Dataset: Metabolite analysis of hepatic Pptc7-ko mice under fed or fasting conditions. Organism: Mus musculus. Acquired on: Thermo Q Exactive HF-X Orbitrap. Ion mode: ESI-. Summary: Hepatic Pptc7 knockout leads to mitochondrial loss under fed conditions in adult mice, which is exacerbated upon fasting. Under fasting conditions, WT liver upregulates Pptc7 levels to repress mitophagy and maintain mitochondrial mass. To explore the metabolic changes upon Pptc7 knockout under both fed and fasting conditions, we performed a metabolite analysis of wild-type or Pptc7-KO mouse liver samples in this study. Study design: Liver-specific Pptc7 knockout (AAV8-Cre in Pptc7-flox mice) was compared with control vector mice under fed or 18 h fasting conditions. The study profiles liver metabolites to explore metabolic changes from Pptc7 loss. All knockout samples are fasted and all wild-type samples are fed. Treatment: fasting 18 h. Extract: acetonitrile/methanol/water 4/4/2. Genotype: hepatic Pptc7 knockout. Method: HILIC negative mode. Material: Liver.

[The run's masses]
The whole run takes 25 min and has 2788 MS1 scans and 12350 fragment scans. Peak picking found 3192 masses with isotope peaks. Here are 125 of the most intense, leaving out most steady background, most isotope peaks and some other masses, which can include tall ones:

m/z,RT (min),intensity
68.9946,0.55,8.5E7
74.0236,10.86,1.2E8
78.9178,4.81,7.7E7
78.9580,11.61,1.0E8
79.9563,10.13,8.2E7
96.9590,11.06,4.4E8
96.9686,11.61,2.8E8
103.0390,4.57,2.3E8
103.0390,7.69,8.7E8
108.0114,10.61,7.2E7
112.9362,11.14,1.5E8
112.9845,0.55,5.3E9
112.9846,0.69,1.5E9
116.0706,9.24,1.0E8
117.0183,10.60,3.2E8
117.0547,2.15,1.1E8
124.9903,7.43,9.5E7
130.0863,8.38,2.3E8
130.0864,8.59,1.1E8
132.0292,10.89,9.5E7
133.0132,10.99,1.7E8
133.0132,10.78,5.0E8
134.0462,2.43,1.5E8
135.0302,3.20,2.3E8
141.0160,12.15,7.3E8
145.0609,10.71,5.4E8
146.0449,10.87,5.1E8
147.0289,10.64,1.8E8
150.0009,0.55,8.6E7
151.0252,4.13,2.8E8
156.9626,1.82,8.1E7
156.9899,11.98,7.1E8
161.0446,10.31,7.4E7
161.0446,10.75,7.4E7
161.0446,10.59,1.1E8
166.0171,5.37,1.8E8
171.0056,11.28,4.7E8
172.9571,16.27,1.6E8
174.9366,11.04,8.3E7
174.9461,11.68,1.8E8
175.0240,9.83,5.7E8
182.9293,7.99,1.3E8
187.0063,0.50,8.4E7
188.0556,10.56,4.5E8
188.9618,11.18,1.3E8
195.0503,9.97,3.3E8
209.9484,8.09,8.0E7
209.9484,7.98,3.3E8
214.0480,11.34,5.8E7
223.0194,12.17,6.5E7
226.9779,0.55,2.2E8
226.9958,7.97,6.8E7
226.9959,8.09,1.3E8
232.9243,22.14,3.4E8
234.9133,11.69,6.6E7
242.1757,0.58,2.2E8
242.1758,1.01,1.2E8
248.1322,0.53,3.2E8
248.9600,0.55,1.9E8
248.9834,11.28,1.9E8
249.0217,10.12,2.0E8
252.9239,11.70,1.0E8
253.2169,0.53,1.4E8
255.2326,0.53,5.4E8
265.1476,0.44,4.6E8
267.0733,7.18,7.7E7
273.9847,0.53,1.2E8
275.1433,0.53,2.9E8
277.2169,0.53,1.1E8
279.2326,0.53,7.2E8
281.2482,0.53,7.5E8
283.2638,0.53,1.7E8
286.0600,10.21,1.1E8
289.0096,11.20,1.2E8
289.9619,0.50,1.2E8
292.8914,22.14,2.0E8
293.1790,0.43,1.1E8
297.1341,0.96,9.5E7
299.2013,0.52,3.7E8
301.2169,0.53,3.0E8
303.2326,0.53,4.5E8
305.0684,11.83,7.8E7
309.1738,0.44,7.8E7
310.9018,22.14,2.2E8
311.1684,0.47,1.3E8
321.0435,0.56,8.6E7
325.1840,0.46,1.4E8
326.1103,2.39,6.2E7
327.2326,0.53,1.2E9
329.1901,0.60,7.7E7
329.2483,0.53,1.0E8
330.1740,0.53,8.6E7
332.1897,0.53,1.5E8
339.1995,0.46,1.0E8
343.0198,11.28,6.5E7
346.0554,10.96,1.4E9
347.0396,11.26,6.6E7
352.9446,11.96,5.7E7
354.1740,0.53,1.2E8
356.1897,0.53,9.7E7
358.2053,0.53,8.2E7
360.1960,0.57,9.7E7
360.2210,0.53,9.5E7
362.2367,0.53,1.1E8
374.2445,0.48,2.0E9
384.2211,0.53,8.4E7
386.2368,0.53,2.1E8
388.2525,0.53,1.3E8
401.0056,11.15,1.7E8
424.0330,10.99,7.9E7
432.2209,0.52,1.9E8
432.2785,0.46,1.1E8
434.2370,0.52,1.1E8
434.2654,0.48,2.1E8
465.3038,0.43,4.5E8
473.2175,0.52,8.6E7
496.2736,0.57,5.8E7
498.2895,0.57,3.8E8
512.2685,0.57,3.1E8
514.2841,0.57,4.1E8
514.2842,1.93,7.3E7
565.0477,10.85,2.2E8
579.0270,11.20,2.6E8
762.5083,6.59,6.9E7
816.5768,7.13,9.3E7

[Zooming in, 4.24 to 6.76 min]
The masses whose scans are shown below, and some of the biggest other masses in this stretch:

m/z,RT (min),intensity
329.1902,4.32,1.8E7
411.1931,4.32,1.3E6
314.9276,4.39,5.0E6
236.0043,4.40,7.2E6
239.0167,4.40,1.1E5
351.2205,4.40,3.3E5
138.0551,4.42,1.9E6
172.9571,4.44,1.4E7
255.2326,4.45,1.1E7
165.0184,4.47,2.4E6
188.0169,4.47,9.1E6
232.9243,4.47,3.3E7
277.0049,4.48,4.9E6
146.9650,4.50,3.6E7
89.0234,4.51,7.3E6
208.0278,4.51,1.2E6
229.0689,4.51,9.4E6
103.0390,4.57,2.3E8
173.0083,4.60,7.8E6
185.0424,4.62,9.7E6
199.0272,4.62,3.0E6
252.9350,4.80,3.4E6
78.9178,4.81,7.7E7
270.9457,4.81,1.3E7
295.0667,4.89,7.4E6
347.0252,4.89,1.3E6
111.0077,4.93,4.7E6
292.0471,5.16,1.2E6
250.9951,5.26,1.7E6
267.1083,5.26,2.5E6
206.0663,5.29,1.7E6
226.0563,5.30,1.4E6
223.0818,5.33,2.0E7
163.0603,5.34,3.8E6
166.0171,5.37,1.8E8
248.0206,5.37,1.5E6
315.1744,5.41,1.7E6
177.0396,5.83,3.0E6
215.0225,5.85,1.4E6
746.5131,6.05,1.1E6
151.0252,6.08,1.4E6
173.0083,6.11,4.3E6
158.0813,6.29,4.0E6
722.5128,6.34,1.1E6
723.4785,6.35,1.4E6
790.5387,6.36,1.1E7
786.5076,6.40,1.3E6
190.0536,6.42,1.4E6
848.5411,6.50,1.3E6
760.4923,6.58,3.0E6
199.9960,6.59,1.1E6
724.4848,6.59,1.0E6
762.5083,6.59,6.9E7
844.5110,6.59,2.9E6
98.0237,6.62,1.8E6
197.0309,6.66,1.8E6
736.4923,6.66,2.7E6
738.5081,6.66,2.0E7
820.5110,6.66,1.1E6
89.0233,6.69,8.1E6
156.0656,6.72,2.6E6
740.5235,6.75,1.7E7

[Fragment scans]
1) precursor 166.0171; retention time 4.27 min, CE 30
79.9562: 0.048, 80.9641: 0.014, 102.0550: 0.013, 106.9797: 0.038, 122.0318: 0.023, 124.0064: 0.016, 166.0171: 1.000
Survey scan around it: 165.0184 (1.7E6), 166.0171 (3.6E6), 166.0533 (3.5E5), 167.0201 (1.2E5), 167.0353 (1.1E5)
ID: [M-H]- of C4H9NO4S, probably N-Acetyltaurine, CC(=O)NCCS(=O)(=O)O. Estimated probability 0.74. Class: Organic sulfonic acids and derivatives.
Candidates for C4H9NO4S [M-H]-, with the chance of each:
- N-Acetyltaurine, CC(=O)NCCS(=O)(=O)O: 0.74
- something else: 0.26
Peak assignments:
- 80.9641 HO3S- (loss of C4H7NO)
- 102.0550 C4H8NO2- (loss of O2S)
- 106.9797 C2H3O3S- (loss of C2H5NO)
- 124.0064 C2H6NO3S- taurine
- 166.0171 C4H8NO4S- (precursor)

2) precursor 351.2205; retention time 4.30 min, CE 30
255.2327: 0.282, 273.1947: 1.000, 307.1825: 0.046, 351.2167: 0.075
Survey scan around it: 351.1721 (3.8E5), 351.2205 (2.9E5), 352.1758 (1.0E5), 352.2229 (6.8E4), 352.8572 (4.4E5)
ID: Formula candidates: C19H32N2O2P-, score 0.21. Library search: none. The spectrum may be mixed.

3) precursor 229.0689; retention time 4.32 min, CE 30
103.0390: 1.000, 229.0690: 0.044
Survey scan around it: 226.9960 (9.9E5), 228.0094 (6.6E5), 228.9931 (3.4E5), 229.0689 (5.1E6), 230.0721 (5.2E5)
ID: No confident formula. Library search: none.

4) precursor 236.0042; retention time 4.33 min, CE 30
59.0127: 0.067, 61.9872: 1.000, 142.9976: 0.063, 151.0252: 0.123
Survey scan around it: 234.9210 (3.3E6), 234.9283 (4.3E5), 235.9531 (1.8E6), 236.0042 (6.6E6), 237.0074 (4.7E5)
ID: Formula candidates: C6H6NO9-, score 0.77; C7H10NO4S2-, score 0.11. Assuming C6H6NO9-: peaks explained: 142.9976 C5H3O5-, 59.0127 C2H3O2-. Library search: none.

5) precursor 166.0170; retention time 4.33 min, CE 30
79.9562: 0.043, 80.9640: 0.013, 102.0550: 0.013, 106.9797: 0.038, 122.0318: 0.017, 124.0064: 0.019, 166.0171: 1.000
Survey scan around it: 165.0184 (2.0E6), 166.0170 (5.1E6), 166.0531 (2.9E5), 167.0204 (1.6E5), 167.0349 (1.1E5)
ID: [M-H]- of C4H9NO4S, probably N-Acetyltaurine, CC(=O)NCCS(=O)(=O)O. Estimated probability 0.74. Class: Organic sulfonic acids and derivatives.
Candidates for C4H9NO4S [M-H]-, with the chance of each:
- N-Acetyltaurine, CC(=O)NCCS(=O)(=O)O: 0.74
- something else: 0.26
Peak assignments:
- 80.9640 HO3S- (loss of C4H7NO)
- 102.0550 C4H8NO2- (loss of O2S)
- 106.9797 C2H3O3S- (loss of C2H5NO)
- 124.0064 C2H6NO3S- taurine
- 166.0171 C4H8NO4S- (precursor)

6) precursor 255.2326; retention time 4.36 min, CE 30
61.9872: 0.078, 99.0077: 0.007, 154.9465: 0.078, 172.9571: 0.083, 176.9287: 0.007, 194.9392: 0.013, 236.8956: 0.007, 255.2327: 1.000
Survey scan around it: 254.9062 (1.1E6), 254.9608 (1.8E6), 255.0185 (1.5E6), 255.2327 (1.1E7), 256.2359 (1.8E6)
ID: Ion formula C16H31O2-; adduct and structure open. A better scan would help confirm this.

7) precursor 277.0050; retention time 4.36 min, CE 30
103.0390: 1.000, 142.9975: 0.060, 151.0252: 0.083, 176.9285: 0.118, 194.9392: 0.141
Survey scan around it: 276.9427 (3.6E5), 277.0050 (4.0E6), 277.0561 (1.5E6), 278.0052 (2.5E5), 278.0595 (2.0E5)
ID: Formula candidates: C9H10ClN2O4S-, score 0.45; C6H13O8S2-, score 0.19. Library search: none.

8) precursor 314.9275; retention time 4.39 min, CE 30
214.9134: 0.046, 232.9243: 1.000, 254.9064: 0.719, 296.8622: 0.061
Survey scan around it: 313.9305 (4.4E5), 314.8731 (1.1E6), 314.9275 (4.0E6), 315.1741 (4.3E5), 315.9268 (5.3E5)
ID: Likely inorganic or metal-containing ion. Estimated probability 0.80.

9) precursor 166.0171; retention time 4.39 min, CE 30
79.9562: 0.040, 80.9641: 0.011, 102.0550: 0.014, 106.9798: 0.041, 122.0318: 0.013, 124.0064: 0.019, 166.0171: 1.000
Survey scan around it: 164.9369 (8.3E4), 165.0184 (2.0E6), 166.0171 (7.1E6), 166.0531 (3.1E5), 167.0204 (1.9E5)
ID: [M-H]- of C4H9NO4S, probably N-Acetyltaurine, CC(=O)NCCS(=O)(=O)O. Estimated probability 0.75. Class: Organic sulfonic acids and derivatives.
Candidates for C4H9NO4S [M-H]-, with the chance of each:
- N-Acetyltaurine, CC(=O)NCCS(=O)(=O)O: 0.75
- something else: 0.25
Peak assignments:
- 80.9641 HO3S- (loss of C4H7NO)
- 102.0550 C4H8NO2- (loss of O2S)
- 106.9798 C2H3O3S- (loss of C2H5NO)
- 124.0064 C2H6NO3S- taurine
- 166.0171 C4H8NO4S- (precursor)

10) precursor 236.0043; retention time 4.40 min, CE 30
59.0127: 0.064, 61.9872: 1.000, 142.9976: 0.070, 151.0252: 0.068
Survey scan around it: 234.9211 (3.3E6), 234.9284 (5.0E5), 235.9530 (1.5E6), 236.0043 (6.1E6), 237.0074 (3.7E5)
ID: Formula candidates: C6H6NO9-, score 0.72; C7H10NO4S2-, score 0.22. Assuming C6H6NO9-: assigned product ions: 142.9976 C5H3O5-, 59.0127 C2H3O2-. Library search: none.

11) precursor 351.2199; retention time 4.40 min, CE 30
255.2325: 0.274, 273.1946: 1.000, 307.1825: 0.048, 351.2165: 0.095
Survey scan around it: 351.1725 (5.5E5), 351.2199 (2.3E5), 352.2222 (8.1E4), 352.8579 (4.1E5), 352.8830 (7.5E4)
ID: Formula candidates: C21H27N4O-, score 0.10. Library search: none. The spectrum may be mixed.

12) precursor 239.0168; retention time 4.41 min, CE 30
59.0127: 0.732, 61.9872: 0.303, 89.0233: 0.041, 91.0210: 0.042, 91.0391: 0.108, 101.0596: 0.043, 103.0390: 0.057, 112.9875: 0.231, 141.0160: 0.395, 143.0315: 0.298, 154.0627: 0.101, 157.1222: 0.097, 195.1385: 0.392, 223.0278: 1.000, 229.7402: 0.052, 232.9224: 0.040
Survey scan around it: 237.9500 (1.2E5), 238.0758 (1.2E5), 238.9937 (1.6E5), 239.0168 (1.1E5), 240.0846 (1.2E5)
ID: No confident formula. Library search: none. The spectrum may be mixed.

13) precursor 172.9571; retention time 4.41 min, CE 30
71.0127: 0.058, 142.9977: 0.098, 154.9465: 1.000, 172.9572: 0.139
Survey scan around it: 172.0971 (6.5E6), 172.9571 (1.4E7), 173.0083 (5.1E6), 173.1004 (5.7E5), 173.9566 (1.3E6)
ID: Likely inorganic or metal-containing ion. Estimated probability 0.80.

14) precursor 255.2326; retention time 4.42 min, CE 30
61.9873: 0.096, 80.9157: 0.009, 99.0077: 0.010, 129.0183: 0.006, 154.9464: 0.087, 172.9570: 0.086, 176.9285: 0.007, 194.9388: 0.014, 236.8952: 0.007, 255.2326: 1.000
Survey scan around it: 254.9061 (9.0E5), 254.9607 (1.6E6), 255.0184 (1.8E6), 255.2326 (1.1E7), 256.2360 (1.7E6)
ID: Ion formula probably C16H31O2-. A better scan would help confirm this.

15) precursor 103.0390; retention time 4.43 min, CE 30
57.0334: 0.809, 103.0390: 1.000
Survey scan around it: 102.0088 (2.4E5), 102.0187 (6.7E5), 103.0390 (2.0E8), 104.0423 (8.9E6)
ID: Mass differences fit CH2O2 to 57.0334. No confident formula. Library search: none.

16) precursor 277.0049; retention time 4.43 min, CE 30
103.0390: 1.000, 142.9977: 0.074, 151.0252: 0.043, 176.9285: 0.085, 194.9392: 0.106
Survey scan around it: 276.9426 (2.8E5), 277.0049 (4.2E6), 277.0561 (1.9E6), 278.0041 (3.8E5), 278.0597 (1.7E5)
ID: Formula candidates: C9H10ClN2O4S-, score 0.44; C6H13O8S2-, score 0.18. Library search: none.

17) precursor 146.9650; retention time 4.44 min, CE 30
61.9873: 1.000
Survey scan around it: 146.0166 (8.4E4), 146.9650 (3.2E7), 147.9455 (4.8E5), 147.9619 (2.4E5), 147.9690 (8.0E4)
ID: Likely inorganic or metal-containing ion. Estimated probability 0.65.

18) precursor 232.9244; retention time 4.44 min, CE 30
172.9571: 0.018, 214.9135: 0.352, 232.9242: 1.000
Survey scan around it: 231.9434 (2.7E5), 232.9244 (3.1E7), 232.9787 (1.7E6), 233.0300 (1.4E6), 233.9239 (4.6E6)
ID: Likely inorganic or metal-containing ion. Estimated probability 0.80.

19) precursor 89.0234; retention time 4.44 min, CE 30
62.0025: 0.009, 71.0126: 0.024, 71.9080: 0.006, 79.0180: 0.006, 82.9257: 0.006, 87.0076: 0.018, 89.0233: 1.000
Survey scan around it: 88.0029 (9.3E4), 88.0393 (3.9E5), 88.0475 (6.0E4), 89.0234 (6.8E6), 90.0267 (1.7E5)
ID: Ion C3H5O3-, likely [M-H]- of C3H6O3; structure open.

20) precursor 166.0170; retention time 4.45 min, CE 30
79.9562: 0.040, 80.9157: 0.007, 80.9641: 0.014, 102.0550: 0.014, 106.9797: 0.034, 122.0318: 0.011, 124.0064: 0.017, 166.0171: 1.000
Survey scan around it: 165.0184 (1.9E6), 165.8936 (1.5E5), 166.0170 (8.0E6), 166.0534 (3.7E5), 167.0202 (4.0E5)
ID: [M-H]- of C4H9NO4S, probably N-Acetyltaurine, CC(=O)NCCS(=O)(=O)O. Estimated probability 0.74. Class: Organic sulfonic acids and derivatives.
Candidates for C4H9NO4S [M-H]-, with the chance of each:
- N-Acetyltaurine, CC(=O)NCCS(=O)(=O)O: 0.74
- something else: 0.26
Peak assignments:
- 80.9641 HO3S- (loss of C4H7NO)
- 102.0550 C4H8NO2- (loss of O2S)
- 106.9797 C2H3O3S- (loss of C2H5NO)
- 124.0064 C2H6NO3S- taurine
- 166.0171 C4H8NO4S- (precursor)

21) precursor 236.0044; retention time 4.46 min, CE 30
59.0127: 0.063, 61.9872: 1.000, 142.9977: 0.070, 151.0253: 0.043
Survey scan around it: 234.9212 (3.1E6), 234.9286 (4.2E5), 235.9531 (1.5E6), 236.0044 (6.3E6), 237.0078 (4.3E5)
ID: Formula candidates: C6H6NO9-, score 0.72; C7H10NO4S2-, score 0.27. Assuming C6H6NO9-: assigned product ions: 142.9977 C5H3O5-, 59.0127 C2H3O2-. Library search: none.

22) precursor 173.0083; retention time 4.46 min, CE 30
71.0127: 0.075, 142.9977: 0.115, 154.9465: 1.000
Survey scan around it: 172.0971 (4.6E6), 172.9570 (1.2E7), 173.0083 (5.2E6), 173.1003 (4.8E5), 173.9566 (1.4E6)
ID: Ion formula C6H5O6-; adduct and structure open. A better scan would help confirm this. Much of the strong signal is not assigned to this ion. The spectrum may be mixed.

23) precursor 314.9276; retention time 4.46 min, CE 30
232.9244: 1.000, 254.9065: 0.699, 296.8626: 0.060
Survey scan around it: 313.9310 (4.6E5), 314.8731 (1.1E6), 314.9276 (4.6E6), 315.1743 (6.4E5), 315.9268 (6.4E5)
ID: Likely inorganic or metal-containing ion. Estimated probability 0.80.

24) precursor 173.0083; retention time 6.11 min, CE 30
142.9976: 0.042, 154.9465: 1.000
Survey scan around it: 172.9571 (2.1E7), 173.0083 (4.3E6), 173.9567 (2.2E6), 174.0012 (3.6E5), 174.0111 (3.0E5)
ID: Ion formula probably C6H5O6-. The call may need more than this one scan. Much of the strong signal is not assigned to this ion. The spectrum may be mixed.

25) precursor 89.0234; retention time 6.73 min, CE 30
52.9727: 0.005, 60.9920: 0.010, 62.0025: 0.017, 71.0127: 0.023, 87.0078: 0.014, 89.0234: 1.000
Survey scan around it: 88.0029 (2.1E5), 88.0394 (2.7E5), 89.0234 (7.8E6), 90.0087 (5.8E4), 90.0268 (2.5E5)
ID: Mass differences fit H2O to 71.0127, C2H4 to 60.9920. No confident formula. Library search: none.

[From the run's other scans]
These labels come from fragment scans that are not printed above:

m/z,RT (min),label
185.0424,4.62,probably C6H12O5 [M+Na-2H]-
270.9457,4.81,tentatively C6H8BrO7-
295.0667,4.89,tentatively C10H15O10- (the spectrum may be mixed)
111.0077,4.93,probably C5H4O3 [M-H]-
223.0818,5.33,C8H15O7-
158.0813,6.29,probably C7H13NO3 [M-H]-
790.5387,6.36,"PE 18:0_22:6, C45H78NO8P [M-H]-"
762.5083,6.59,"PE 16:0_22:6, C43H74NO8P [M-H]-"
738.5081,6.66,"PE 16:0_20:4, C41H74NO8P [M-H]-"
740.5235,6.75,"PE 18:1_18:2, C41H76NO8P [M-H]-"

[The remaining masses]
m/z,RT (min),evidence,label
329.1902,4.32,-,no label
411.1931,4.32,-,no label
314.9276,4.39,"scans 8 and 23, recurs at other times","probably an inorganic or metal-containing ion (perhaps background, or a peak's tail)"
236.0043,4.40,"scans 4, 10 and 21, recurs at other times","no label (perhaps background, or a peak's tail)"
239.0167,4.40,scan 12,no label
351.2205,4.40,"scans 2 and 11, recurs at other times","no label (perhaps background, or a peak's tail)"
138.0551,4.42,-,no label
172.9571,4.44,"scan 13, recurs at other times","probably an inorganic or metal-containing ion (perhaps background, or a peak's tail)"
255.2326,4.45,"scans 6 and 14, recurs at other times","probably C16H31O2- (perhaps background, or a peak's tail)"
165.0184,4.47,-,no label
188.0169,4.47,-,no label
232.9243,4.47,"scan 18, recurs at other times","probably an inorganic or metal-containing ion (perhaps background, or a peak's tail)"
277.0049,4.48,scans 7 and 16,no label
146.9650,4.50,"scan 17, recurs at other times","probably an inorganic or metal-containing ion (perhaps background, or a peak's tail)"
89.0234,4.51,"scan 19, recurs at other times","probably C3H6O3 [M-H]- (perhaps background, or a peak's tail)"
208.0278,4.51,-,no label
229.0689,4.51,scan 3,no label
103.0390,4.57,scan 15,no label
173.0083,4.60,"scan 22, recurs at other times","probably C6H5O6- (the spectrum may be mixed) (perhaps background, or a peak's tail)"
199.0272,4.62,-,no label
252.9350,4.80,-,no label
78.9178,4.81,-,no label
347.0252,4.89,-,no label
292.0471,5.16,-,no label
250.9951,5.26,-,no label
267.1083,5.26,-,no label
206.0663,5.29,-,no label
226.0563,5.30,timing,probably [M+NO3]- of the molecule that gives 223.0818 (C6H12O5)
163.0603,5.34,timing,probably [M-H]- of the molecule that gives 223.0818 (C6H12O5)
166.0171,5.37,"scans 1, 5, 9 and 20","likely N-Acetyltaurine, C4H9NO4S [M-H]-"
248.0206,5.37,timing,probably [M-H+CH3COONa]- of the molecule that gives 166.0171 (likely N-Acetyltaurine)
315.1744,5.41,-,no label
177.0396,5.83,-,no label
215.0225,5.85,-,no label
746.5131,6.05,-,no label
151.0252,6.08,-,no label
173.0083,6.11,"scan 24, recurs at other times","tentatively C6H5O6- (the spectrum may be mixed) (perhaps background, or a peak's tail)"
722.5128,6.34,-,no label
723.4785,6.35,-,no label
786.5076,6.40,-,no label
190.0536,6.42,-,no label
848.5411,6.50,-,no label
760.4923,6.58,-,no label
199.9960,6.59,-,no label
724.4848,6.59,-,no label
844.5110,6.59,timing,probably [M-H+CH3COONa]- of the molecule that gives 762.5083 (PE 16:0_22:6)
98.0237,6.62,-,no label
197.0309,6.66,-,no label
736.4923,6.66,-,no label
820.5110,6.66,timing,probably [M-H+CH3COONa]- of the molecule that gives 738.5081 (PE 16:0_20:4)
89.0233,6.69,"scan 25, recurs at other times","no label (perhaps background, or a peak's tail)"
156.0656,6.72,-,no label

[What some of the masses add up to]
- At 5.33 min, 3 masses probably come from one molecule, C6H12O5: 223.0818 [M+CH3COO]-, 163.0603 [M-H]- and 226.0563 [M+NO3]-.
- At 5.37 min, 2 masses probably come from one molecule, likely N-Acetyltaurine (C4H9NO4S): 166.0171 [M-H]- and 248.0206 [M-H+CH3COONa]-.
- At 6.59 min, 2 masses probably come from one molecule, PE 16:0_22:6 (C43H74NO8P): 762.5083 [M-H]- and 844.5110 [M-H+CH3COONa]-.
- At 6.66 min, 2 masses probably come from one molecule, PE 16:0_20:4 (C41H74NO8P): 738.5081 [M-H]- and 820.5110 [M-H+CH3COONa]-.